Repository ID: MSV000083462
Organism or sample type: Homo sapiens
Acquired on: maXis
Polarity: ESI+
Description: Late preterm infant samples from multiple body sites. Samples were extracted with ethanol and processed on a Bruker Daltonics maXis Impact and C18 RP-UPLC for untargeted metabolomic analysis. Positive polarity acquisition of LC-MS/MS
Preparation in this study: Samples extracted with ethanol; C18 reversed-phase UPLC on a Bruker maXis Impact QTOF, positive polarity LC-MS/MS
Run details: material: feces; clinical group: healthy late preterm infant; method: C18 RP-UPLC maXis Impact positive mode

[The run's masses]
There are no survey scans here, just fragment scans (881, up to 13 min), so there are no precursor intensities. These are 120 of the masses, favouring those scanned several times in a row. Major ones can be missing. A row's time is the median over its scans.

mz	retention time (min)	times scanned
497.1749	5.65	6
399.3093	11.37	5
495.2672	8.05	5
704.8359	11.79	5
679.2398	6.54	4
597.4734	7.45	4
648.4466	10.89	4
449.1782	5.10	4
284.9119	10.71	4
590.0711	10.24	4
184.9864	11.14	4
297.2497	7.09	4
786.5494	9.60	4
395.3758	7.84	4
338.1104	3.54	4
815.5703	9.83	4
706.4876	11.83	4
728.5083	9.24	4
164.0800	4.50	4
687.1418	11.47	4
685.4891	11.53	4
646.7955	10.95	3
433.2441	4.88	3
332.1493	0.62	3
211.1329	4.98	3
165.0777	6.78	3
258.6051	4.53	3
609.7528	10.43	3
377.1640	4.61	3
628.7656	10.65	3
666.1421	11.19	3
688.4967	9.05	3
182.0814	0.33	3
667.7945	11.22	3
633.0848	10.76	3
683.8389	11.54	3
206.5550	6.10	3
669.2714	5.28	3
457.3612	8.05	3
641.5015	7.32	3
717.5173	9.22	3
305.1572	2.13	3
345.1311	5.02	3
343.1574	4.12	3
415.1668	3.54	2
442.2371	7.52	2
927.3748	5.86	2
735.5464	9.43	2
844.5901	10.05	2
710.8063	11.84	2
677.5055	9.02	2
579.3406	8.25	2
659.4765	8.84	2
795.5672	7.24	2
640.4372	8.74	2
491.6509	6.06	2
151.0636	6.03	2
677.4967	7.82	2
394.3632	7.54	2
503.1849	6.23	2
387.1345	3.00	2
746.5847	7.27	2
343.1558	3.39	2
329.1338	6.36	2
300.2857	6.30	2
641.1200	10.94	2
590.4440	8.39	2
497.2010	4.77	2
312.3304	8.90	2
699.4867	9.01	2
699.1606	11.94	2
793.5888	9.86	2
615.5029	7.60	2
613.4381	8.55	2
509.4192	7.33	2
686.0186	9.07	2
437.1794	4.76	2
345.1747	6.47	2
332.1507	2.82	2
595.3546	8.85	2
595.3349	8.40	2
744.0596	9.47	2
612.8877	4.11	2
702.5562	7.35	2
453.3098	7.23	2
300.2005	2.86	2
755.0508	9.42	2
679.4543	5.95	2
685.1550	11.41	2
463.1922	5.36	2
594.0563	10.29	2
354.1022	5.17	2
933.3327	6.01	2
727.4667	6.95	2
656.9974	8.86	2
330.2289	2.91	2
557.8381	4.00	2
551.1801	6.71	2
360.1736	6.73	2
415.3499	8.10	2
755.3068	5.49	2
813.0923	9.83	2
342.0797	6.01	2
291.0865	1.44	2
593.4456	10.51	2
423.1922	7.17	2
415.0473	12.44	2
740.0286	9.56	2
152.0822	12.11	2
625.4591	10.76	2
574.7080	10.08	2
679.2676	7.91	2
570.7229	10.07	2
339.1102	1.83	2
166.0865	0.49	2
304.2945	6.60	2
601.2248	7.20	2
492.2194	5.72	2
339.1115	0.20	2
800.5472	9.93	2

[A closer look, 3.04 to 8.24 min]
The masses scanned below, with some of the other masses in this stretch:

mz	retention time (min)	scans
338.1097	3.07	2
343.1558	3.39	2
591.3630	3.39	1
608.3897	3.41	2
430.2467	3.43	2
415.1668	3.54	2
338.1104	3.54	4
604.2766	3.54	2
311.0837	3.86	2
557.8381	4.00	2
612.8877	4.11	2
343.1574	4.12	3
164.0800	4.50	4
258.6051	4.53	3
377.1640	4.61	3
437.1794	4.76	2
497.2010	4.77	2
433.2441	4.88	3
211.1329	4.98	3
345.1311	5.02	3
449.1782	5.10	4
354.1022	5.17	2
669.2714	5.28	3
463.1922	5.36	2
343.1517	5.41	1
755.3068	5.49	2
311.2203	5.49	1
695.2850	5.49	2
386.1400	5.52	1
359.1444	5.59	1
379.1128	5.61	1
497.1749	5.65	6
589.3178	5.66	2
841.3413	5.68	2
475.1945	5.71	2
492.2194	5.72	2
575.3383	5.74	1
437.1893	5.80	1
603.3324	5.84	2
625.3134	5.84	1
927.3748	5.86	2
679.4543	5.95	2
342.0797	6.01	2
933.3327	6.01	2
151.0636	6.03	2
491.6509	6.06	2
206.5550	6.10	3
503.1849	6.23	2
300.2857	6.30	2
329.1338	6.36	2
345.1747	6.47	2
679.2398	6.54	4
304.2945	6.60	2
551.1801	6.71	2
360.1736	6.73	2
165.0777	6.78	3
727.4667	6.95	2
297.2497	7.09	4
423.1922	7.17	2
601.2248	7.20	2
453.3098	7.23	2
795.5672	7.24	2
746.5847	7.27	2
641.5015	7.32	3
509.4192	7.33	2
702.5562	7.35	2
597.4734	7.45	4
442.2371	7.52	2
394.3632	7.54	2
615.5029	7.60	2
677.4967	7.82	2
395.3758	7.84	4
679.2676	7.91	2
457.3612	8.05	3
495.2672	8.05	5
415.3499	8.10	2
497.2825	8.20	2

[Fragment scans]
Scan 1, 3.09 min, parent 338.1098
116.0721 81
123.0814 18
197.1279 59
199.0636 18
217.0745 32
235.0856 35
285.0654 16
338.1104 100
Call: Low-mass fragments fit 116.0721 C5H10NO2+.

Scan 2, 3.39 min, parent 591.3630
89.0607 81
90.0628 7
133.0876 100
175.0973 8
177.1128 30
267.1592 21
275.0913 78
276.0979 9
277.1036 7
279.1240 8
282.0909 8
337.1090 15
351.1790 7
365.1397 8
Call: Likely HO-PEG13-OH, OCCOCCOCCOCCOCCOCCOCCOCCOCCOCCOCCOCCOCCO (C26H54O14, [M+H]+). Likely class: Organooxygen compounds. A better scan would help confirm this.
Possible structures for C26H54O14 [M+H]+ (probability): HO-PEG13-OH, OCCOCCOCCOCCOCCOCCOCCOCCOCCOCCOCCOCCOCCO, p=0.70 | none of these, p=0.30
Assigned peaks: 89.0607: C4H9O2+ (*CCOCCO) | 133.0876: C6H13O3+ (*CCOCCOCCO) | 175.0973: C8H15O4+ | 177.1128: C8H17O4+ (*CCOCCOCCOCCO) | 267.1592: C15H23O4+ | 275.0913: C15H15O5+ | 279.1240: C15H19O5+

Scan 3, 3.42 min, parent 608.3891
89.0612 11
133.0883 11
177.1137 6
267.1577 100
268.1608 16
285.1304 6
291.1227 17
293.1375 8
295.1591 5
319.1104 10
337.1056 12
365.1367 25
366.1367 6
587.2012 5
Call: Elutes with scan 2, and the two masses fit one molecule, C26H54O14, as [M+H]+ there and [M+NH4]+ here. [M+NH4]+ of C26H54O14; best candidate, uncertain: HO-PEG13-OH, OCCOCCOCCOCCOCCOCCOCCOCCOCCOCCOCCOCCOCCO.
Possible structures for C26H54O14 [M+NH4]+ (probability): HO-PEG13-OH, OCCOCCOCCOCCOCCOCCOCCOCCOCCOCCOCCOCCOCCO, p=0.68 | none of these, p=0.32
Assigned peaks: 89.0612: C4H9O2+ | 177.1137: C8H17O4+ | 267.1577: C15H23O4+ | 285.1304: C21H17O+ | 291.1227: C16H19O5+ | 293.1375: C16H21O5+

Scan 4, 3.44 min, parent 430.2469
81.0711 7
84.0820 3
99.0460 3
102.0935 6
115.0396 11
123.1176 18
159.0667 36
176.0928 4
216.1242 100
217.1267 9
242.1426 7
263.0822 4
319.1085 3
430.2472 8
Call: Likely COC(=O)CCC(=O)OCCN1C(C)(C)CC(OC(=O)CCC(=O)OC)CC1(C)C (C21H35NO8, [M+H]+). Likely class: Carboxylic acids and derivatives.
Possible structures for C21H35NO8 [M+H]+ (probability): COC(=O)CCC(=O)OCCN1C(C)(C)CC(OC(=O)CCC(=O)OC)CC1(C)C, p=0.78 | none of these, p=0.22
Assigned peaks: 81.0711: C6H9+ | 102.0935: C5H12NO+ | 115.0396: C5H7O3+ (*C(=O)CCC(=O)OC) | 123.1176: C9H15+ | 159.0667: C7H11O4+ (*CCOC(=O)CCC(=O)OC) | 216.1242: C10H18NO4+ | 430.2472: C21H36NO8+ precursor

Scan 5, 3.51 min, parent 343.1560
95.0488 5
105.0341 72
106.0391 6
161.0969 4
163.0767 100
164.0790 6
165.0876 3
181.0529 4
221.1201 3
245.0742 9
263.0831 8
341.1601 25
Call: [M+H]+ of C20H22O5; best candidate, uncertain: Di(propylene glycol) dibenzoate, CC(COCC(C)OC(=O)c1ccccc1)OC(=O)c1ccccc1. Likely class: Benzene and substituted derivatives.
Possible structures for C20H22O5 [M+H]+ (probability): Di(propylene glycol) dibenzoate, CC(COCC(C)OC(=O)c1ccccc1)OC(=O)c1ccccc1, p=0.59 | 2-(2-benzoyloxypropoxy)propyl benzoate, CC(COC(=O)c1ccccc1)OCC(C)OC(=O)c1ccccc1, p=0.11 | 3-(3-benzoyloxypropoxy)propyl benzoate, O=C(OCCCOCCCOC(=O)c1ccccc1)c1ccccc1, p=0.10 | 2-(1-benzoyloxypropan-2-yloxy)propyl benzoate, CC(COC(=O)c1ccccc1)OC(C)COC(=O)c1ccccc1, p=0.09 | none of these, p=0.11
Assigned peaks: 95.0488: C6H7O+ | 105.0341: C7H5O+ | 163.0767: C10H11O2+

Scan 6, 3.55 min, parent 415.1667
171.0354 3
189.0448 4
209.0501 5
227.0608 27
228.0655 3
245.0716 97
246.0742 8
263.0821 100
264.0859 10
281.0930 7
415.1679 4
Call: Tentative composition C30H23O2+. Possibly formed in the source. Much of the strong signal is not assigned to this ion.

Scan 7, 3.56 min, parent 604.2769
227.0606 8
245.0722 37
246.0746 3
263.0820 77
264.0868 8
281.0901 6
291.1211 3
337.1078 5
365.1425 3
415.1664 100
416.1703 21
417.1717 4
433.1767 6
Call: C30H39N5NaO7+; most likely C30H39N5O7 as [M+Na]+. No structure assigned. Another ion of the same compound would help confirm this.

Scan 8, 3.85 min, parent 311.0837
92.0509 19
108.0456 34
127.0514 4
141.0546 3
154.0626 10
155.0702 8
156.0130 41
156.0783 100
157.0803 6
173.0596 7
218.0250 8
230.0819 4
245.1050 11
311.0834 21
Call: Likely Sulfadimethoxine, COc1cc(NS(=O)(=O)c2ccc(N)cc2)nc(OC)n1 (C12H14N4O4S, [M+H]+). Likely class: Benzene and substituted derivatives.
Possible structures for C12H14N4O4S [M+H]+ (probability): Sulfadimethoxine, COc1cc(NS(=O)(=O)c2ccc(N)cc2)nc(OC)n1, p=0.79 | sulphamoprine, COc1cc(OC)nc(NS(=O)(=O)c2ccc(N)cc2)n1, p=0.09 | Sulfadoxine, COc1ncnc(NS(=O)(=O)c2ccc(N)cc2)c1OC, p=0.05 | none of these, p=0.07
Assigned peaks: 92.0509: C6H6N+ (*c1ccc(N)cc1) | 108.0456: C6H6NO+ | 154.0626: C6H8N3O2+ (*Nc1cc(OC)nc(OC)n1) | 155.0702: C8H11O3+ | 156.0130: C6H6NO2S+ (*S(=O)(=O)c1ccc(N)cc1) | 156.0783: C6H10N3O2+ (*Nc1cc(OC)nc(OC)n1) | 218.0250: C6H8N3O4S+ (*S(=O)(=O)Nc1cc(OC)nc(OC)n1) | 245.1050: C12H13N4O2+ loss of H2O2S | 311.0834: C12H15N4O4S+ precursor

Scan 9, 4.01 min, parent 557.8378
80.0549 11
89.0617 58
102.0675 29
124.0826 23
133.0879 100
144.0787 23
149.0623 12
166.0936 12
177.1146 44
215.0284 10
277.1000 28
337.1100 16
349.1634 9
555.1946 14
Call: Low-mass fragments fit 89.0617 C4H9O2+.

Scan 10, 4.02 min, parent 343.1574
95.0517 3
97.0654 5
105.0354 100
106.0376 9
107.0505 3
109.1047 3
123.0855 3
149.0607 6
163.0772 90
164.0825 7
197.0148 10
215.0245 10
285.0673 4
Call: [M+H]+ of C20H22O5; best candidate, uncertain: Di(propylene glycol) dibenzoate, CC(COCC(C)OC(=O)c1ccccc1)OC(=O)c1ccccc1. Likely class: Benzene and substituted derivatives.
Possible structures for C20H22O5 [M+H]+ (probability): Di(propylene glycol) dibenzoate, CC(COCC(C)OC(=O)c1ccccc1)OC(=O)c1ccccc1, p=0.59 | 2-(2-benzoyloxypropoxy)propyl benzoate, CC(COC(=O)c1ccccc1)OCC(C)OC(=O)c1ccccc1, p=0.11 | 3-(3-benzoyloxypropoxy)propyl benzoate, O=C(OCCCOCCCOC(=O)c1ccccc1)c1ccccc1, p=0.10 | 2-(1-benzoyloxypropan-2-yloxy)propyl benzoate, CC(COC(=O)c1ccccc1)OC(C)COC(=O)c1ccccc1, p=0.09 | none of these, p=0.11
Assigned peaks: 97.0654: C6H9O+ | 105.0354: C7H5O+ | 149.0607: C9H9O2+ | 163.0772: C10H11O2+

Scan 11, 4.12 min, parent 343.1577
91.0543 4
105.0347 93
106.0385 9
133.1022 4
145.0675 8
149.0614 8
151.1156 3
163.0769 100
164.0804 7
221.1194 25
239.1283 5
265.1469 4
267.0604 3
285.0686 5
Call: [M+H]+ of C20H22O5; best candidate, uncertain: Di(propylene glycol) dibenzoate, CC(COCC(C)OC(=O)c1ccccc1)OC(=O)c1ccccc1. Likely class: Benzene and substituted derivatives.
Possible structures for C20H22O5 [M+H]+ (probability): Di(propylene glycol) dibenzoate, CC(COCC(C)OC(=O)c1ccccc1)OC(=O)c1ccccc1, p=0.59 | 2-(2-benzoyloxypropoxy)propyl benzoate, CC(COC(=O)c1ccccc1)OCC(C)OC(=O)c1ccccc1, p=0.11 | 3-(3-benzoyloxypropoxy)propyl benzoate, O=C(OCCCOCCCOC(=O)c1ccccc1)c1ccccc1, p=0.10 | 2-(1-benzoyloxypropan-2-yloxy)propyl benzoate, CC(COC(=O)c1ccccc1)OC(C)COC(=O)c1ccccc1, p=0.09 | none of these, p=0.11
Assigned peaks: 105.0347: C7H5O+ | 149.0614: C9H9O2+ | 163.0769: C10H11O2+ | 221.1194: C13H17O3+ | 239.1283: C13H19O4+

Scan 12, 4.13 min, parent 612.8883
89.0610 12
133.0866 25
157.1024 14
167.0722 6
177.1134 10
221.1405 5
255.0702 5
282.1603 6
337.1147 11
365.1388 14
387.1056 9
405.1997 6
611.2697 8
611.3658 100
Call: Low-mass fragments fit 157.1024 C12H13+, 89.0610 C4H9O2+.

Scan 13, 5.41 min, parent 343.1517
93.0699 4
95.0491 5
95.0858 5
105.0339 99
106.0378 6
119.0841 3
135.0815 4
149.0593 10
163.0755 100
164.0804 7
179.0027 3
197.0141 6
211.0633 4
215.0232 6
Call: [M+H]+ of C20H22O5; best candidate, uncertain: Di(propylene glycol) dibenzoate, CC(COCC(C)OC(=O)c1ccccc1)OC(=O)c1ccccc1. Likely class: Benzene and substituted derivatives.
Possible structures for C20H22O5 [M+H]+ (probability): Di(propylene glycol) dibenzoate, CC(COCC(C)OC(=O)c1ccccc1)OC(=O)c1ccccc1, p=0.59 | 2-(2-benzoyloxypropoxy)propyl benzoate, CC(COC(=O)c1ccccc1)OCC(C)OC(=O)c1ccccc1, p=0.11 | 3-(3-benzoyloxypropoxy)propyl benzoate, O=C(OCCCOCCCOC(=O)c1ccccc1)c1ccccc1, p=0.10 | 2-(1-benzoyloxypropan-2-yloxy)propyl benzoate, CC(COC(=O)c1ccccc1)OC(C)COC(=O)c1ccccc1, p=0.09 | none of these, p=0.11
Assigned peaks: 93.0699: C7H9+ | 95.0491: C6H7O+ | 95.0858: C7H11+ | 105.0339: C7H5O+ | 149.0593: C9H9O2+ | 163.0755: C10H11O2+

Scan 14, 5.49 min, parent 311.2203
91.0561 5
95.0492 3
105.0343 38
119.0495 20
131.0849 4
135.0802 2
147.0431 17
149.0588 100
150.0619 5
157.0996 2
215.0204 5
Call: Ion formula C18H31O4+; adduct and structure open. A better scan would help confirm this.
Assigned peaks: 91.0561: C7H7+ | 105.0343: C7H5O+ | 119.0495: C8H7O+ | 147.0431: C9H7O2+ | 149.0588: C9H9O2+

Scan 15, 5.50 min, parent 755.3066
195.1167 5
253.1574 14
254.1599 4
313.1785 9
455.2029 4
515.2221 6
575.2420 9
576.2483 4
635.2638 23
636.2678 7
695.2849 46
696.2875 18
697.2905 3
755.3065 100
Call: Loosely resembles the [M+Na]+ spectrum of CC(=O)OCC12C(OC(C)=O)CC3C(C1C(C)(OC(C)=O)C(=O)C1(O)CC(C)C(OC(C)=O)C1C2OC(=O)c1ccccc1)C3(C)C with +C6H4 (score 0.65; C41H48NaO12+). Precursor loses C2H4O2 to 695.2849, C6H12O6 to 575.2420.

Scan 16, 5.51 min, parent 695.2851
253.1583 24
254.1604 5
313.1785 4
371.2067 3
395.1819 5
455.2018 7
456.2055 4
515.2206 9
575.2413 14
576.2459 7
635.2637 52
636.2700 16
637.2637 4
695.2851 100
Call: Tentative composition C32H48NaO15+.
Assigned peaks: 395.1819: C22H28NaO5+ | 455.2018: C24H32NaO7+ | 575.2413: C26H39O14+ | 635.2637: C30H44NaO13+ loss of C2H4O2 | 695.2851: C32H48NaO15+ precursor

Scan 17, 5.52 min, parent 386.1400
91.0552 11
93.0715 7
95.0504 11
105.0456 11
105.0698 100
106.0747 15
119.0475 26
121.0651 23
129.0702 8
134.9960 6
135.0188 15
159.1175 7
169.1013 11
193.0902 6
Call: Ranked ion formulas (unconfirmed): C18H26Cl2N3O2+ 0.15. Low-mass fragments fit 93.0715 C7H9+, 91.0552 C7H7+.

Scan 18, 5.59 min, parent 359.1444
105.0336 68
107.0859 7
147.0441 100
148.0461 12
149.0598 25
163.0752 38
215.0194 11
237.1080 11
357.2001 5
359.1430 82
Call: Ranked ion formulas (unconfirmed): C15H23N2O8+ 0.29.

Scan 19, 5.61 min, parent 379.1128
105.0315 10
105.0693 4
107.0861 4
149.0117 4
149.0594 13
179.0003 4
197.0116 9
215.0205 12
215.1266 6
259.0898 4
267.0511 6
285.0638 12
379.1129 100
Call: Tentative composition C20H20NaO6+. A better scan would help confirm this.

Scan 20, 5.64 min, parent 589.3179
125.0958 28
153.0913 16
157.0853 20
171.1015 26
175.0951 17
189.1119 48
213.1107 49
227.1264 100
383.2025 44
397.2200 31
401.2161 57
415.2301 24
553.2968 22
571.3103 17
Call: Tentative composition C29H49O12+.
Assigned peaks: 125.0958: C8H13O+ | 153.0913: C9H13O2+ | 157.0853: C8H13O3+ | 171.1015: C9H15O3+ | 189.1119: C9H17O4+ | 227.1264: C12H19O4+ | 397.2200: C21H33O7+ | 401.2161: C20H33O8+ | 415.2301: C21H35O8+ | 571.3103: C29H47O11+ loss of H2O

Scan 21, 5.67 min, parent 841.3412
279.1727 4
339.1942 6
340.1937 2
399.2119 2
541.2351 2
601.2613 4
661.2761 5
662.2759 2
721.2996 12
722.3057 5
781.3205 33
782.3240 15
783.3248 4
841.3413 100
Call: Precursor loses C2H4O2 to 781.3205, C6H12O6 to 661.2761.

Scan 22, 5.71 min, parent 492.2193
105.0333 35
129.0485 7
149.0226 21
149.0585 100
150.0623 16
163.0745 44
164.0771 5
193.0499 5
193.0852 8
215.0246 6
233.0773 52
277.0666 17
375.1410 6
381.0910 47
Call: Tentative composition C25H34NO9+. Another ion of the same compound would help confirm this.

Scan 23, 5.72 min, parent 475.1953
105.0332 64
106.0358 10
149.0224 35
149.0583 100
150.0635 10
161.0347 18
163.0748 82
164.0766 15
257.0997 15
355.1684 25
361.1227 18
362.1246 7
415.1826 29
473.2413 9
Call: Tentative composition C25H31O9+. Another ion of the same compound would help confirm this.

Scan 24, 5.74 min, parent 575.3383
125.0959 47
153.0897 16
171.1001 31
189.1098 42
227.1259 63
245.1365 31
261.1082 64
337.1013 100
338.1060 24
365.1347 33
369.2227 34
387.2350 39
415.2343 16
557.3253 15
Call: Tentative composition C29H51O11+. A better scan would help confirm this. Much of the strong signal is not assigned to this ion.

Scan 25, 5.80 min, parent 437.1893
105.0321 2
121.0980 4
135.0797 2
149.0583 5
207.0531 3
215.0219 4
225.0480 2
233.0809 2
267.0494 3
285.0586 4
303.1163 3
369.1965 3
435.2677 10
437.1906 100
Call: Tentative composition C24H30NaO6+. A better scan would help confirm this.

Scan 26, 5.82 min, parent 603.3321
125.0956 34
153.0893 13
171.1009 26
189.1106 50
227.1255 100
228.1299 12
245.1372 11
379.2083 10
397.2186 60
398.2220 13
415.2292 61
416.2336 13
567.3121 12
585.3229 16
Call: Tentative composition C30H51O12+. Another ion of the same compound would help confirm this.

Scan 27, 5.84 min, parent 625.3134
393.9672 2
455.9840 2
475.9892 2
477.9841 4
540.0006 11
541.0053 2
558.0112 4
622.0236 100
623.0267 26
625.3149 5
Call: Tentative composition C30H50NaO12+. A better scan would help confirm this. Much of the strong signal is not assigned to this ion.

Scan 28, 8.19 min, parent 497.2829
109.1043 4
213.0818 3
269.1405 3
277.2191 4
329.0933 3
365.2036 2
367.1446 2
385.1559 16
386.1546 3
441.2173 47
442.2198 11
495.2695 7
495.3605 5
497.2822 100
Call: [M+Na]+ of C28H43O4P; best candidate, uncertain: bis(2,4-ditert-butylphenyl) hydrogen phosphate, CC(C)(C)c1ccc(OP(=O)(O)Oc2ccc(C(C)(C)C)cc2C(C)(C)C)c(C(C)(C)C)c1. Likely class: Organic phosphoric acids and derivatives. Another ion of the same compound would help confirm this.
Assigned peaks: 329.0933: C16H19NaO4P+ | 367.1446: C20H25NaO3P+ | 385.1559: C20H27NaO4P+ | 441.2173: C24H35NaO4P+ loss of C4H8 | 497.2822: C28H43NaO4P+ precursor

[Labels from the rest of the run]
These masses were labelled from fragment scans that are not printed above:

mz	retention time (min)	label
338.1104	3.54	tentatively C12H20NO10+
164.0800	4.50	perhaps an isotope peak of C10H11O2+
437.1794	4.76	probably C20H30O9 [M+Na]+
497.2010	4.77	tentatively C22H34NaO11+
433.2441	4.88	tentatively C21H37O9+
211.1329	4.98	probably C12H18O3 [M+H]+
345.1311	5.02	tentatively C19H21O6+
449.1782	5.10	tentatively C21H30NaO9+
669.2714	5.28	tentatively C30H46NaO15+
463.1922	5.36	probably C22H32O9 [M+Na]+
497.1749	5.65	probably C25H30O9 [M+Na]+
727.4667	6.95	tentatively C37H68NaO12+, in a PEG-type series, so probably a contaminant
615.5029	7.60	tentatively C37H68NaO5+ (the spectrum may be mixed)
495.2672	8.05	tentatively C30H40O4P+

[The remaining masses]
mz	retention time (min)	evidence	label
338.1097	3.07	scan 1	unassigned
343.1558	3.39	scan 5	tentatively Di(propylene glycol) dibenzoate, C20H22O5 [M+H]+, usually a lab contaminant
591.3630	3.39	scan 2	likely HO-PEG13-OH, C26H54O14 [M+H]+, usually a lab contaminant
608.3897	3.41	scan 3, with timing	probably [M+NH4]+ of the molecule that gives 591.3630 (likely HO-PEG13-OH), usually a lab contaminant
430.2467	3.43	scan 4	likely COC(=O)CCC(=O)OCCN1C(C)(C)CC(OC(=O)CCC(=O)OC)CC1(C)C, C21H35NO8 [M+H]+, usually a lab contaminant
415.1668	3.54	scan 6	tentatively C30H23O2+ (the spectrum may be mixed)
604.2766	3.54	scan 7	probably C30H39N5O7 [M+Na]+
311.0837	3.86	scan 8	likely Sulfadimethoxine, C12H14N4O4S [M+H]+, often an added standard
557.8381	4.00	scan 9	unassigned
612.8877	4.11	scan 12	unassigned
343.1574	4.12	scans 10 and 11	tentatively Di(propylene glycol) dibenzoate, C20H22O5 [M+H]+, usually a lab contaminant
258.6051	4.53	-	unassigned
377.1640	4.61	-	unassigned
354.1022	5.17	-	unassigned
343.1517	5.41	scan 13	tentatively Di(propylene glycol) dibenzoate, C20H22O5 [M+H]+, usually a lab contaminant
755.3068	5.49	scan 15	unassigned
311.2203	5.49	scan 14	probably C18H31O4+
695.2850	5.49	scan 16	tentatively C32H48NaO15+
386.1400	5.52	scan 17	unassigned
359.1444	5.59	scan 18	unassigned
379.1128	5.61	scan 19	tentatively C20H20NaO6+
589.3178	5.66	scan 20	tentatively C29H49O12+
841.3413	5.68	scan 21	unassigned
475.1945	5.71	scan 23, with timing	probably [M+H]+ of the molecule that gives 497.1749 (C25H30O9)
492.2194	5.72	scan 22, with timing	probably [M+NH4]+ of the molecule that gives 497.1749 (C25H30O9)
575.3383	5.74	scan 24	tentatively C29H51O11+ (the spectrum may be mixed)
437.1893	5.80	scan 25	tentatively C24H30NaO6+
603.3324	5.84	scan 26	tentatively C30H51O12+
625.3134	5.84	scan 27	tentatively C30H50NaO12+ (the spectrum may be mixed)
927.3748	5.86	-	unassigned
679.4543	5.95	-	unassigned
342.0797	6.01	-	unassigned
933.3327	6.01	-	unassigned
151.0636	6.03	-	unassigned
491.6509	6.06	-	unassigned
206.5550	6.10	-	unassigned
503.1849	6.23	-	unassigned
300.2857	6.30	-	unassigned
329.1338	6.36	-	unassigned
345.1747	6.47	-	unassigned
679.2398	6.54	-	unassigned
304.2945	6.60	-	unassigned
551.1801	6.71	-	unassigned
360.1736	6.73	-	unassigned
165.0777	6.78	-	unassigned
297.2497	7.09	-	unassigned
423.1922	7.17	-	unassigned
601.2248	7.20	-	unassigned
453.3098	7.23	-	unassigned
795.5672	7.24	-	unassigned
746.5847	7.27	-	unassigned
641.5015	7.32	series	probably an ethoxylated polymer, one of a series with steps of C2H4O
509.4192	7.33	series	probably an ethoxylated polymer, one of a series with steps of C2H4O
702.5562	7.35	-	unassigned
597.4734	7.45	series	probably an ethoxylated polymer, one of a series with steps of C2H4O
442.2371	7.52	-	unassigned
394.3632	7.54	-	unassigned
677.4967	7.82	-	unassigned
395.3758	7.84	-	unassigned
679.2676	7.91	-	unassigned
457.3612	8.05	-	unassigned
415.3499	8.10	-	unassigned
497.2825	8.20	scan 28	tentatively bis(2,4-ditert-butylphenyl) hydrogen phosphate, C28H43O4P [M+Na]+, usually a lab contaminant

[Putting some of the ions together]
- At 3.39 min, 2 masses probably come from one molecule, likely HO-PEG13-OH (C26H54O14), usually a lab contaminant: 591.3630 [M+H]+ and 608.3897 [M+NH4]+.
- At 5.65 min, 3 masses probably come from one molecule, C25H30O9: 497.1749 [M+Na]+, 475.1945 [M+H]+ and 492.2194 [M+NH4]+.